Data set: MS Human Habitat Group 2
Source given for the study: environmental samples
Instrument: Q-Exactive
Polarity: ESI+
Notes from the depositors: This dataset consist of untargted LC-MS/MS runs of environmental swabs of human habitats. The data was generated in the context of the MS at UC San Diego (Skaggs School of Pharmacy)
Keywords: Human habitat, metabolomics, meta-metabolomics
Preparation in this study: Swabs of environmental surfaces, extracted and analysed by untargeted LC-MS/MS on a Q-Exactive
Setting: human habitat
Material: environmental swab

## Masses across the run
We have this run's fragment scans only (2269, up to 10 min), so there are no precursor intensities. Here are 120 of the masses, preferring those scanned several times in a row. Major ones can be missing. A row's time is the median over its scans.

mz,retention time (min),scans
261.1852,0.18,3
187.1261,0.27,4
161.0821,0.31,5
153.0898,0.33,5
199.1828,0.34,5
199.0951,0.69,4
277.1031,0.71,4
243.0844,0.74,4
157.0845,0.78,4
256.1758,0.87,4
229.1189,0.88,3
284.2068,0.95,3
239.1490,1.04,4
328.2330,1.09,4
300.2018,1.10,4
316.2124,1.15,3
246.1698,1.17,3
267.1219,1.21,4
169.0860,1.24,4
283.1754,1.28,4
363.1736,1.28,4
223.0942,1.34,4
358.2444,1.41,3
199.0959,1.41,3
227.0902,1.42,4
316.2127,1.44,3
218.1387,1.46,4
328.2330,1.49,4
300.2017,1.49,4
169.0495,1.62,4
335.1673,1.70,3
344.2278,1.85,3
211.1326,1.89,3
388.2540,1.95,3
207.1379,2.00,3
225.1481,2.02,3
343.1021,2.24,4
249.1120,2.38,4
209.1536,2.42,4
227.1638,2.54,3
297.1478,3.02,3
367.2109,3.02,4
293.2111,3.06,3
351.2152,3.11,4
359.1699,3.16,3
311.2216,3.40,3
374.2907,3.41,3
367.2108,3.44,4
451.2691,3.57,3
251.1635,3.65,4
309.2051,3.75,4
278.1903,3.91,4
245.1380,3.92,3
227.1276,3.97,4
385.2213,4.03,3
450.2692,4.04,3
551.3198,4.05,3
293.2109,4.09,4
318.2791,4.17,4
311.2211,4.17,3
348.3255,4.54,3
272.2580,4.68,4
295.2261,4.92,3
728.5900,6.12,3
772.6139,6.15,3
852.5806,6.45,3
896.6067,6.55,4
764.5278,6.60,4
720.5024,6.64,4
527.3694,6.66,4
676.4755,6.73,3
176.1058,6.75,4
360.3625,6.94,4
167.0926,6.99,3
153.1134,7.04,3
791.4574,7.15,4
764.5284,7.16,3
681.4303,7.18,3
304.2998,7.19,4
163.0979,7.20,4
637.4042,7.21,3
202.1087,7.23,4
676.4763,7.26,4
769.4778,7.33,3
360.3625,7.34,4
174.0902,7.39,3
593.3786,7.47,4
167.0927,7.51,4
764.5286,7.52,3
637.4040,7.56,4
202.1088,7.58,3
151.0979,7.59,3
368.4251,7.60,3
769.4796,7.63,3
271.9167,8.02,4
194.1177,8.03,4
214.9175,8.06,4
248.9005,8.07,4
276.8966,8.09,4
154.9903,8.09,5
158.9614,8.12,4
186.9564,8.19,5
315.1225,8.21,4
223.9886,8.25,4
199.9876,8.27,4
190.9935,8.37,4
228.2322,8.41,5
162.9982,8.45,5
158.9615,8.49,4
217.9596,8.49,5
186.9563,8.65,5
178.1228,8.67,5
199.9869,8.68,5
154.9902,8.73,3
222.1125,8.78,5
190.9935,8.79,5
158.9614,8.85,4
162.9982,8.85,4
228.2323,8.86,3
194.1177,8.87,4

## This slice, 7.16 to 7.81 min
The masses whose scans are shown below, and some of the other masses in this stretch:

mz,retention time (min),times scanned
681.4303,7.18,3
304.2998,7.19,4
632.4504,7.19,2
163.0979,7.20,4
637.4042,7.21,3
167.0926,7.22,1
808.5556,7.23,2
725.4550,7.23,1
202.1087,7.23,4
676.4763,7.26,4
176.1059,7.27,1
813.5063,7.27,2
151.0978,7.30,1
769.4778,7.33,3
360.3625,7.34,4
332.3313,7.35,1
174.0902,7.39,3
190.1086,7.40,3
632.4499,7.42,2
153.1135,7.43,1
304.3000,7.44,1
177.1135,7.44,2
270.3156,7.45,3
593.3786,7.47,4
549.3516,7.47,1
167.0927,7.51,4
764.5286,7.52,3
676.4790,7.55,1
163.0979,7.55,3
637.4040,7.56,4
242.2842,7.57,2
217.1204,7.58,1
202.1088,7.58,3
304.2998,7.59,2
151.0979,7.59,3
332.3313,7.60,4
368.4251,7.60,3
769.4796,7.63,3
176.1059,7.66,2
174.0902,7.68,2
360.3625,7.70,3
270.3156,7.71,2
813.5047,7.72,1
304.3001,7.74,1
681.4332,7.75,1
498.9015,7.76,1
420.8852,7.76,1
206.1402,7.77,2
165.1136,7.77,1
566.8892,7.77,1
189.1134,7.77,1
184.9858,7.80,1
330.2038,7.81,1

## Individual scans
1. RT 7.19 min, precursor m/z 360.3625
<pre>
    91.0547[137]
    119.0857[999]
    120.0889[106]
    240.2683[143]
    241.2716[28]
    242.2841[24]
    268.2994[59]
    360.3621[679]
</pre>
Composition C25H46N+; not identified further. Confidence 0.99.
Annotated peaks:
  360.3621: C25H46N+ precursor
  268.2994: C18H38N+
  240.2683: C16H34N+
  119.0857: C9H11+
  91.0547: C7H7+

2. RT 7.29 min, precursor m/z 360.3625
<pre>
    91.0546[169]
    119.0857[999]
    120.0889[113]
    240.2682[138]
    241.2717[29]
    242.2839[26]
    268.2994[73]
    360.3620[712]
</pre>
Composition C25H46N+; not identified further. Confidence 0.99. Class: Benzene and substituted derivatives.
Annotated peaks:
  360.3620: C25H46N+ precursor
  268.2994: C18H38N+
  240.2682: C16H34N+
  119.0857: C9H11+
  91.0546: C7H7+

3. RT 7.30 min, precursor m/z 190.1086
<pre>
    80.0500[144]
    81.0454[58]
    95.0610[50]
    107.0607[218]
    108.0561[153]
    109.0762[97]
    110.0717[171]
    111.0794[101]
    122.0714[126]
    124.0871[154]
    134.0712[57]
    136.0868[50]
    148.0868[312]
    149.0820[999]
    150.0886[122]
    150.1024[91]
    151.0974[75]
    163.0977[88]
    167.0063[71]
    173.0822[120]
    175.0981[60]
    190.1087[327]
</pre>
Composition C9H12N5+; not identified further. Confidence 0.97.
Annotated peaks:
  190.1087: C9H12N5+ precursor
  173.0822: C9H9N4+
  163.0977: C8H11N4+
  151.0974: C7H11N4+
  150.1024: C8H12N3+
  149.0820: C7H9N4+
  148.0868: C8H10N3+
  136.0868: C7H10N3+
  134.0712: C7H8N3+
  124.0871: C6H10N3+
  122.0714: C6H8N3+
  110.0717: C5H8N3+
  109.0762: C6H9N2+
  108.0561: C5H6N3+
  107.0607: C6H7N2+
  95.0610: C5H7N2+
  81.0454: C4H5N2+
  80.0500: C5H6N+

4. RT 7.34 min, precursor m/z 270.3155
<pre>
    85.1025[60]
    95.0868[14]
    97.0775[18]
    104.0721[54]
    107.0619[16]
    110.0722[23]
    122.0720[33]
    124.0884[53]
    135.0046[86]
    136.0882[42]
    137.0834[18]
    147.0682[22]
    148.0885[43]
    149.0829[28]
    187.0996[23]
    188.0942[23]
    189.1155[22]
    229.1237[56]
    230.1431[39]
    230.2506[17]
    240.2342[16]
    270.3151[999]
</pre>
Tentative composition C18H40N+.

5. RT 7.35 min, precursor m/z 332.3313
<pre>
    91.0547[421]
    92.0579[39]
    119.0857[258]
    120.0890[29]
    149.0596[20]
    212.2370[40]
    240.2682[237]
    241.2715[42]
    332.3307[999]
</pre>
Composition C23H42N+; not identified further. Confidence 1.00. Class: Benzene and substituted derivatives.
Annotated peaks:
  332.3307: C23H42N+ precursor
  240.2682: C16H34N+
  212.2370: C14H30N+
  119.0857: C9H11+
  91.0547: C7H7+

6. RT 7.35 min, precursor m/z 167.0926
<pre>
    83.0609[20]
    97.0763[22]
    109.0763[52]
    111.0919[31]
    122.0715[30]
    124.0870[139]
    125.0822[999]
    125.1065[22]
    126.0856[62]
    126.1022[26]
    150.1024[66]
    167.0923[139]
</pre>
Ion C7H11N4O+, likely [M+H]+ of C7H10N4O; structure open. Confidence 0.95. Class: Organonitrogen compounds.
Possible structures for C7H10N4O [M+H]+ (probability):
  CC(=O)Nc1nc(C)nc(C)n1 (in silico), p=6%
  CC(=O)Nc1nnc(C)c(C)n1 (in silico), p=5%
  N-[6-(methylamino)pyrimidin-4-yl]acetamide, CNc1cc(NC(C)=O)ncn1, p=4%
  something else, p=85%
Annotated peaks:
  167.0923: C7H11N4O+ precursor
  125.0822: C5H9N4+
  124.0870: C6H10N3+
  109.0763: C6H9N2+

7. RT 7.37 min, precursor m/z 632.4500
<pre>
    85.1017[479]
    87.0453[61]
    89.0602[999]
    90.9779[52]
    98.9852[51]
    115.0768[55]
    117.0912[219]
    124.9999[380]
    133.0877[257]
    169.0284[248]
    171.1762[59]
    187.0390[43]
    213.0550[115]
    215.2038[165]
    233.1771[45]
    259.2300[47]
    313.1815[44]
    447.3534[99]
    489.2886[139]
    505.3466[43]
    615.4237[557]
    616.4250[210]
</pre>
Ion C30H67NO10P+, likely [M+NH4]+ of C30H63O10P; structure open. Confidence 0.92. Class: Organic phosphoric acids and derivatives.
Annotated peaks:
  615.4237: C30H64O10P+
  313.1815: C20H25O3+
  187.0390: C11H7O3+
  124.9999: C2H6O4P+
  117.0912: C6H13O2+
  98.9852: H4O4P+
  89.0602: C4H9O2+
  85.1017: C6H13+

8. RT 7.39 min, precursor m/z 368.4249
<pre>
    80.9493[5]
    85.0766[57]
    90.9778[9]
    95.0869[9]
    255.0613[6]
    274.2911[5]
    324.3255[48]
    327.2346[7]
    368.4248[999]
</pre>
Tentative composition C25H54N+. This scan alone may not settle the call.

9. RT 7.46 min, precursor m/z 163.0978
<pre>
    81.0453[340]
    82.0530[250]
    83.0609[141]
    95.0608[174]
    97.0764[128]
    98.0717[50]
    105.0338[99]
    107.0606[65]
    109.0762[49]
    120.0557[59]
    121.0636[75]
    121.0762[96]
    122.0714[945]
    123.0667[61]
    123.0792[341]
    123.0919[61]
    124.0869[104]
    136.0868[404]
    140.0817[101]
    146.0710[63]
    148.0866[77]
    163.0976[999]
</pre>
Composition C8H11N4+; not identified further. Confidence 1.00.
Annotated peaks:
  163.0976: C8H11N4+ precursor
  146.0710: C8H8N3+
  136.0868: C7H10N3+
  124.0869: C6H10N3+
  123.0919: C7H11N2+
  123.0792: C6H9N3+•
  123.0667: C5H7N4+
  122.0714: C6H8N3+
  121.0762: C7H9N2+
  120.0557: C6H6N3+
  109.0762: C6H9N2+
  107.0606: C6H7N2+
  98.0717: C4H8N3+
  97.0764: C5H9N2+
  95.0608: C5H7N2+
  83.0609: C4H7N2+
  81.0453: C4H5N2+

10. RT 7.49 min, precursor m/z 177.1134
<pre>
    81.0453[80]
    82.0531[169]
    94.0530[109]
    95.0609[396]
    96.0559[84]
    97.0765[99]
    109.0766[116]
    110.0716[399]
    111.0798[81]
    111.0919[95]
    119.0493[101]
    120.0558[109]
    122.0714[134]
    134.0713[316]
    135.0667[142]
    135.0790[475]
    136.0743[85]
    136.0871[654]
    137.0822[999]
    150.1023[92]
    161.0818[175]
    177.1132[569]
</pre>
Composition C9H13N4+; not identified further. Confidence 0.99.
Annotated peaks:
  177.1132: C9H13N4+ precursor
  161.0818: C8H9N4+
  150.1023: C8H12N3+
  137.0822: C6H9N4+
  136.0871: C7H10N3+
  135.0790: C7H9N3+•
  135.0667: C6H7N4+
  134.0713: C7H8N3+
  122.0714: C6H8N3+
  120.0558: C6H6N3+
  111.0919: C6H11N2+
  110.0716: C5H8N3+
  109.0766: C6H9N2+
  97.0765: C5H9N2+
  96.0559: C4H6N3+
  95.0609: C5H7N2+
  94.0530: C5H6N2+•
  81.0453: C4H5N2+

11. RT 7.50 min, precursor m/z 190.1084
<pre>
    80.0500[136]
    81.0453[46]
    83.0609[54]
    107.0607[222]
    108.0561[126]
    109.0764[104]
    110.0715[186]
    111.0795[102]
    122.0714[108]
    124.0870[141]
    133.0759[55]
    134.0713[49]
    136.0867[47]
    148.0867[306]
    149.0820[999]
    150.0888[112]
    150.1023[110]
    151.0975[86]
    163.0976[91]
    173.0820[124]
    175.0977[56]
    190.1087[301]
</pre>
Composition C9H12N5+; not identified further. Confidence 0.97.
Annotated peaks:
  190.1087: C9H12N5+ precursor
  173.0820: C9H9N4+
  163.0976: C8H11N4+
  151.0975: C7H11N4+
  150.1023: C8H12N3+
  149.0820: C7H9N4+
  148.0867: C8H10N3+
  136.0867: C7H10N3+
  134.0713: C7H8N3+
  124.0870: C6H10N3+
  122.0714: C6H8N3+
  110.0715: C5H8N3+
  109.0764: C6H9N2+
  108.0561: C5H6N3+
  107.0607: C6H7N2+
  83.0609: C4H7N2+
  81.0453: C4H5N2+
  80.0500: C5H6N+

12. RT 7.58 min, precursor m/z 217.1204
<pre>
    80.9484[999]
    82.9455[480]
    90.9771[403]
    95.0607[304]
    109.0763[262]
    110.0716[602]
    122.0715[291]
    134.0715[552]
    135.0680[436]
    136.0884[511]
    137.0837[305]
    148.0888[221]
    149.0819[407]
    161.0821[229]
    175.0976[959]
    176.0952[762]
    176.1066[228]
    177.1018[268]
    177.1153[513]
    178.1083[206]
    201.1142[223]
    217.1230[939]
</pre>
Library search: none. No formula scored well. Low-mass fragments fit 134.0715 C7H8N3+, 122.0715 C6H8N3+, 109.0763 C6H9N2+, 95.0607 C5H7N2+.

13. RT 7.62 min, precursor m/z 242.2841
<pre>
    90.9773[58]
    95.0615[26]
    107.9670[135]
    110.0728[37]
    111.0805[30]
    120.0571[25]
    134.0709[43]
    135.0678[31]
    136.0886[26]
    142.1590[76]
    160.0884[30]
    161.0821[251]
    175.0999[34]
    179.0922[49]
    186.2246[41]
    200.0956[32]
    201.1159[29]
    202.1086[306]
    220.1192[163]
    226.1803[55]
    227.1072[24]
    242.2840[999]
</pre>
Tentative composition C16H36N+.

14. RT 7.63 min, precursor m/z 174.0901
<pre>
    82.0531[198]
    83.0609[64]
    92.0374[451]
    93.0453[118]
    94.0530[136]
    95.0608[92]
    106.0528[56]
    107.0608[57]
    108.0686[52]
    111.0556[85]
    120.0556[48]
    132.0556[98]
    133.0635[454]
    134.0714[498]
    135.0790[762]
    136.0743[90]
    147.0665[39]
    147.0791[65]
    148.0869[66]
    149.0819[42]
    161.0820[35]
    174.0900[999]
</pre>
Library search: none. No formula scored well. Low-mass fragments fit 134.0714 C7H8N3+, 132.0556 C7H6N3+, 120.0556 C6H6N3+, 107.0608 C6H7N2+.

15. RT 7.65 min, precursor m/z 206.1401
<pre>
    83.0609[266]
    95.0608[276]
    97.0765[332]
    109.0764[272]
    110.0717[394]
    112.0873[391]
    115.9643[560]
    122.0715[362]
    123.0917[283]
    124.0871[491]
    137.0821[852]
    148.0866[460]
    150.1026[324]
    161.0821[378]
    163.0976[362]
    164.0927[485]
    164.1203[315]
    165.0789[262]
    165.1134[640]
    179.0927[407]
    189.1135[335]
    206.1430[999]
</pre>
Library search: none. No formula scored well. Neutral losses: NH3 to 189.1135, C3H6 to 164.0927, C2H7N to 161.0821. Low-mass fragments fit 150.1026 C8H12N3+, 148.0866 C8H10N3+, 124.0871 C6H10N3+, 123.0917 C7H11N2+, 122.0715 C6H8N3+, 109.0764 C6H9N2+, 97.0765 C5H9N2+, 95.0608 C5H7N2+, 83.0609 C4H7N2+.

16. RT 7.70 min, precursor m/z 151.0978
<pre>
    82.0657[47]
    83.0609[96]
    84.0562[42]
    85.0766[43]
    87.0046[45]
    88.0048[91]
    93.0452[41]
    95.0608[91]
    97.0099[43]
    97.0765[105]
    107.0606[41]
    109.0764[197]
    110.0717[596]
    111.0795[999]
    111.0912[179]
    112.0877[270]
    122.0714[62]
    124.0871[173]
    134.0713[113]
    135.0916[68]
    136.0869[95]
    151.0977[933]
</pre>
Composition C7H11N4+; not identified further. Confidence 0.99.
Annotated peaks:
  151.0977: C7H11N4+ precursor
  134.0713: C7H8N3+
  124.0871: C6H10N3+
  122.0714: C6H8N3+
  112.0877: C5H10N3+
  111.0912: C6H11N2+
  110.0717: C5H8N3+
  109.0764: C6H9N2+
  107.0606: C6H7N2+
  97.0765: C5H9N2+
  95.0608: C5H7N2+
  93.0452: C5H5N2+
  85.0766: C4H9N2+
  84.0562: C3H6N3+
  83.0609: C4H7N2+
  82.0657: C5H8N+

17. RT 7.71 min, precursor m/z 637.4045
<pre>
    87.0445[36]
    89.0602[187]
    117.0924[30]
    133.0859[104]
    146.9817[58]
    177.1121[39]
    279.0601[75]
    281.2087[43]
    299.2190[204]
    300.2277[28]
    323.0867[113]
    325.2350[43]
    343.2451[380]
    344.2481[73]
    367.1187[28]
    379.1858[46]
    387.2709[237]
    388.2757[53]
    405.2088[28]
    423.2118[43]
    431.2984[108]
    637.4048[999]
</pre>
Tentative composition C30H63NaO10P+. Confidence 0.61.
Possible structures for C30H63O10P [M+Na]+ (probability):
  CCCCCCCCCCCCCCCCCCOCCOCCOCCOCCOCCOCCOP(=O)(O)O (in silico), p=15%
  something else, p=85%
Annotated peaks:
  637.4048: C30H63NaO10P+ precursor
  431.2984: C21H44NaO7+
  423.2118: C17H37NaO8P+
  387.2709: C19H40NaO6+
  379.1858: C15H33NaO7P+
  343.2451: C17H36NaO5+
  325.2350: C17H34NaO4+
  299.2190: C15H32NaO4+
  281.2087: C15H30NaO3+
  279.0601: C8H17NaO7P+
  177.1121: C8H17O4+
  146.9817: C2H5NaO4P+
  89.0602: C4H9O2+
  87.0445: C4H7O2+

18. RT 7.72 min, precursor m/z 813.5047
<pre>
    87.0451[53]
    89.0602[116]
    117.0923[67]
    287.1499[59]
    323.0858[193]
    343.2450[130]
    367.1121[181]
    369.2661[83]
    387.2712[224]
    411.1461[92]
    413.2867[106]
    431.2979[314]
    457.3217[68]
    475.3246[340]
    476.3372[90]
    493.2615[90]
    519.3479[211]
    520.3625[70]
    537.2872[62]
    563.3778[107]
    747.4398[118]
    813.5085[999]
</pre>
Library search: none. No formula scored well. Low-mass fragments fit 89.0602 C4H9O2+. Possible markers: 89.0602 (polyethylene glycol unit).

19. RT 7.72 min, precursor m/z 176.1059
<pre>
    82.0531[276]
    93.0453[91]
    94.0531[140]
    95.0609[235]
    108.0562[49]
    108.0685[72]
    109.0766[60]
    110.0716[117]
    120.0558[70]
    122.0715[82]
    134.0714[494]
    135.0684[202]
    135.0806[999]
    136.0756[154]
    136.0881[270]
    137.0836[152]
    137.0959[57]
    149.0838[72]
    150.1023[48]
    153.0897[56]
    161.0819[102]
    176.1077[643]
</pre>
Tentative composition C11H14NO+. This scan alone may not settle the call. Confidence 0.80.
Annotated peaks:
  176.1077: C11H14NO+ precursor
  137.0959: C9H13O+
  137.0836: C8H11NO+•
  136.0881: C9H12O+•
  136.0756: C8H10NO+
  135.0806: C9H11O+
  135.0684: C8H9NO+•

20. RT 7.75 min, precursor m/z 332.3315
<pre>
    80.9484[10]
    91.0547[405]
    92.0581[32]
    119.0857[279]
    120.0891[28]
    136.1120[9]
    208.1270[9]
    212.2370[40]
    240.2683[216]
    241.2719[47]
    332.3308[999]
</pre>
Tentative composition C23H42N+. Confidence 0.79.
Possible structures for C23H42N [M]+ (probability):
  dodecyl-[(4-ethylphenyl)methyl]-dimethylazanium, CCCCCCCCCCCC[N+](C)(C)Cc1ccc(CC)cc1, p=27%
  Benzyl-dimethyl-tetradecylammonium, CCCCCCCCCCCCCC[N+](C)(C)Cc1ccccc1, p=8%
  dodecyl-dimethyl-(1-phenylpropan-2-yl)azanium, CCCCCCCCCCCC[N+](C)(C)C(C)Cc1ccccc1, p=6%
  something else, p=59%
Annotated peaks:
  332.3308: C23H42N+ precursor
  240.2683: C16H34N+
  212.2370: C14H30N+
  119.0857: C9H11+
  91.0547: C7H7+

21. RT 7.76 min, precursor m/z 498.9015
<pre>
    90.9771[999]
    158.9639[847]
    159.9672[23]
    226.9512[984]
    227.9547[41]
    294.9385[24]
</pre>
Likely salt cluster ion. Confidence 0.96.

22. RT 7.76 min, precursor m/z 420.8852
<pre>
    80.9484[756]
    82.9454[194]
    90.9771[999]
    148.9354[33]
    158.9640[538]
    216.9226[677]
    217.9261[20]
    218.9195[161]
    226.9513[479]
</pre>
Likely inorganic or metal-containing ion. Confidence 0.80.

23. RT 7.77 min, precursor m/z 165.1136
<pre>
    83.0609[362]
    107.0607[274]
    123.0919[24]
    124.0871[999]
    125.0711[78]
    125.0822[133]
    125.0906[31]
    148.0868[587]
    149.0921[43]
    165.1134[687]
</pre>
Composition C8H13N4+; not identified further. Confidence 1.00.
Annotated peaks:
  165.1134: C8H13N4+ precursor
  148.0868: C8H10N3+
  125.0822: C5H9N4+
  124.0871: C6H10N3+
  107.0607: C6H7N2+
  83.0609: C4H7N2+

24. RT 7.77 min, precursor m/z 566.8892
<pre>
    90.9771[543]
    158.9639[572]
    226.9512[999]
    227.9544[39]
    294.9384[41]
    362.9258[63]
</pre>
Likely salt cluster ion. Confidence 0.80.

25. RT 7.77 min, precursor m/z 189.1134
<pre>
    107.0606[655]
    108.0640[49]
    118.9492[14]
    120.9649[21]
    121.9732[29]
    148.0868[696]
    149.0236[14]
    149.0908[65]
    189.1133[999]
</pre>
Composition C10H13N4+; not identified further. Confidence 1.00.
Annotated peaks:
  189.1133: C10H13N4+ precursor
  148.0868: C8H10N3+
  107.0606: C6H7N2+

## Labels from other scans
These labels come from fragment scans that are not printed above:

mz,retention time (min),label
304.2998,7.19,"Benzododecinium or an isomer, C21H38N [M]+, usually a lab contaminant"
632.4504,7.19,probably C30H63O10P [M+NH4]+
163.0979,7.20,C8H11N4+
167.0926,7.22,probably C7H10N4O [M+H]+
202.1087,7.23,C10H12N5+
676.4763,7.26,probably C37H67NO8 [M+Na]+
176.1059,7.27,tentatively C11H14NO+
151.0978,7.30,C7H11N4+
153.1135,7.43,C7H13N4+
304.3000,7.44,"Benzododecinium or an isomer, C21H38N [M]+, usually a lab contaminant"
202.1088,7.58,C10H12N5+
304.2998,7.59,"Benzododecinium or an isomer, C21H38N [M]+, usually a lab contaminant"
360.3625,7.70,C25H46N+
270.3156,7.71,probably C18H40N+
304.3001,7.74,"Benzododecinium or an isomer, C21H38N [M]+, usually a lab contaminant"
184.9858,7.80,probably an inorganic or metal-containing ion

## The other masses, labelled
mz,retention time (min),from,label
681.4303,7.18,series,"probably an ethoxylated polymer, in a series with steps of C2H4O"
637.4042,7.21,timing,probably [M+Na]+ of the molecule that gives 632.4504 (C30H63O10P)
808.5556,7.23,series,"probably an ethoxylated polymer, in a series with steps of C2H4O"
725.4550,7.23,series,"probably an ethoxylated polymer, in a series with steps of C2H4O"
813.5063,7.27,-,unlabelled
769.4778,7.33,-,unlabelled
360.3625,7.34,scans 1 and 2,C25H46N+
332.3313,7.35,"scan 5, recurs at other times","C23H42N+ (perhaps background, or a peak's tail)"
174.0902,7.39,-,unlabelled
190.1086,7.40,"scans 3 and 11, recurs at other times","C9H12N5+ (perhaps background, or a peak's tail)"
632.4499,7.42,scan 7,probably C30H63O10P [M+NH4]+
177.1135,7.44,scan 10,C9H13N4+
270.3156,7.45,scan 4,tentatively C18H40N+
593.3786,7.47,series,"probably an ethoxylated polymer, in a series with steps of C2H4O"
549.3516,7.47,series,"probably an ethoxylated polymer, in a series with steps of C2H4O"
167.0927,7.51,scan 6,probably C7H10N4O [M+H]+
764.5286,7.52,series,"probably an ethoxylated polymer, in a series with steps of C2H4O"
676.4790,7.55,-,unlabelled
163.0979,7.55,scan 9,C8H11N4+
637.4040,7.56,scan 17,"tentatively C30H63NaO10P+, in a PEG-type series, so probably a contaminant"
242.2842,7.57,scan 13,tentatively C16H36N+
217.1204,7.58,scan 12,unlabelled
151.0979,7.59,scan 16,C7H11N4+
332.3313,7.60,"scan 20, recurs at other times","tentatively C23H42N+ (perhaps background, or a peak's tail)"
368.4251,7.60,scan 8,tentatively C25H54N+
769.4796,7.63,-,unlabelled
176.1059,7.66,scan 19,tentatively C11H14NO+
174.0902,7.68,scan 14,unlabelled
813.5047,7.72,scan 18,unlabelled
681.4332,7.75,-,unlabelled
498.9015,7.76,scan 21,probably a salt cluster ion
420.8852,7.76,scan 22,probably an inorganic or metal-containing ion
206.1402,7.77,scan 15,unlabelled
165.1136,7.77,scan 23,C8H13N4+
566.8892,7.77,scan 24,probably a salt cluster ion
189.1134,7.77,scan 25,C10H13N4+
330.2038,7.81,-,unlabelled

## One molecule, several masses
- At 7.19 min, 2 masses probably come from one molecule, C30H63O10P: 632.4504 [M+NH4]+ and 637.4042 [M+Na]+.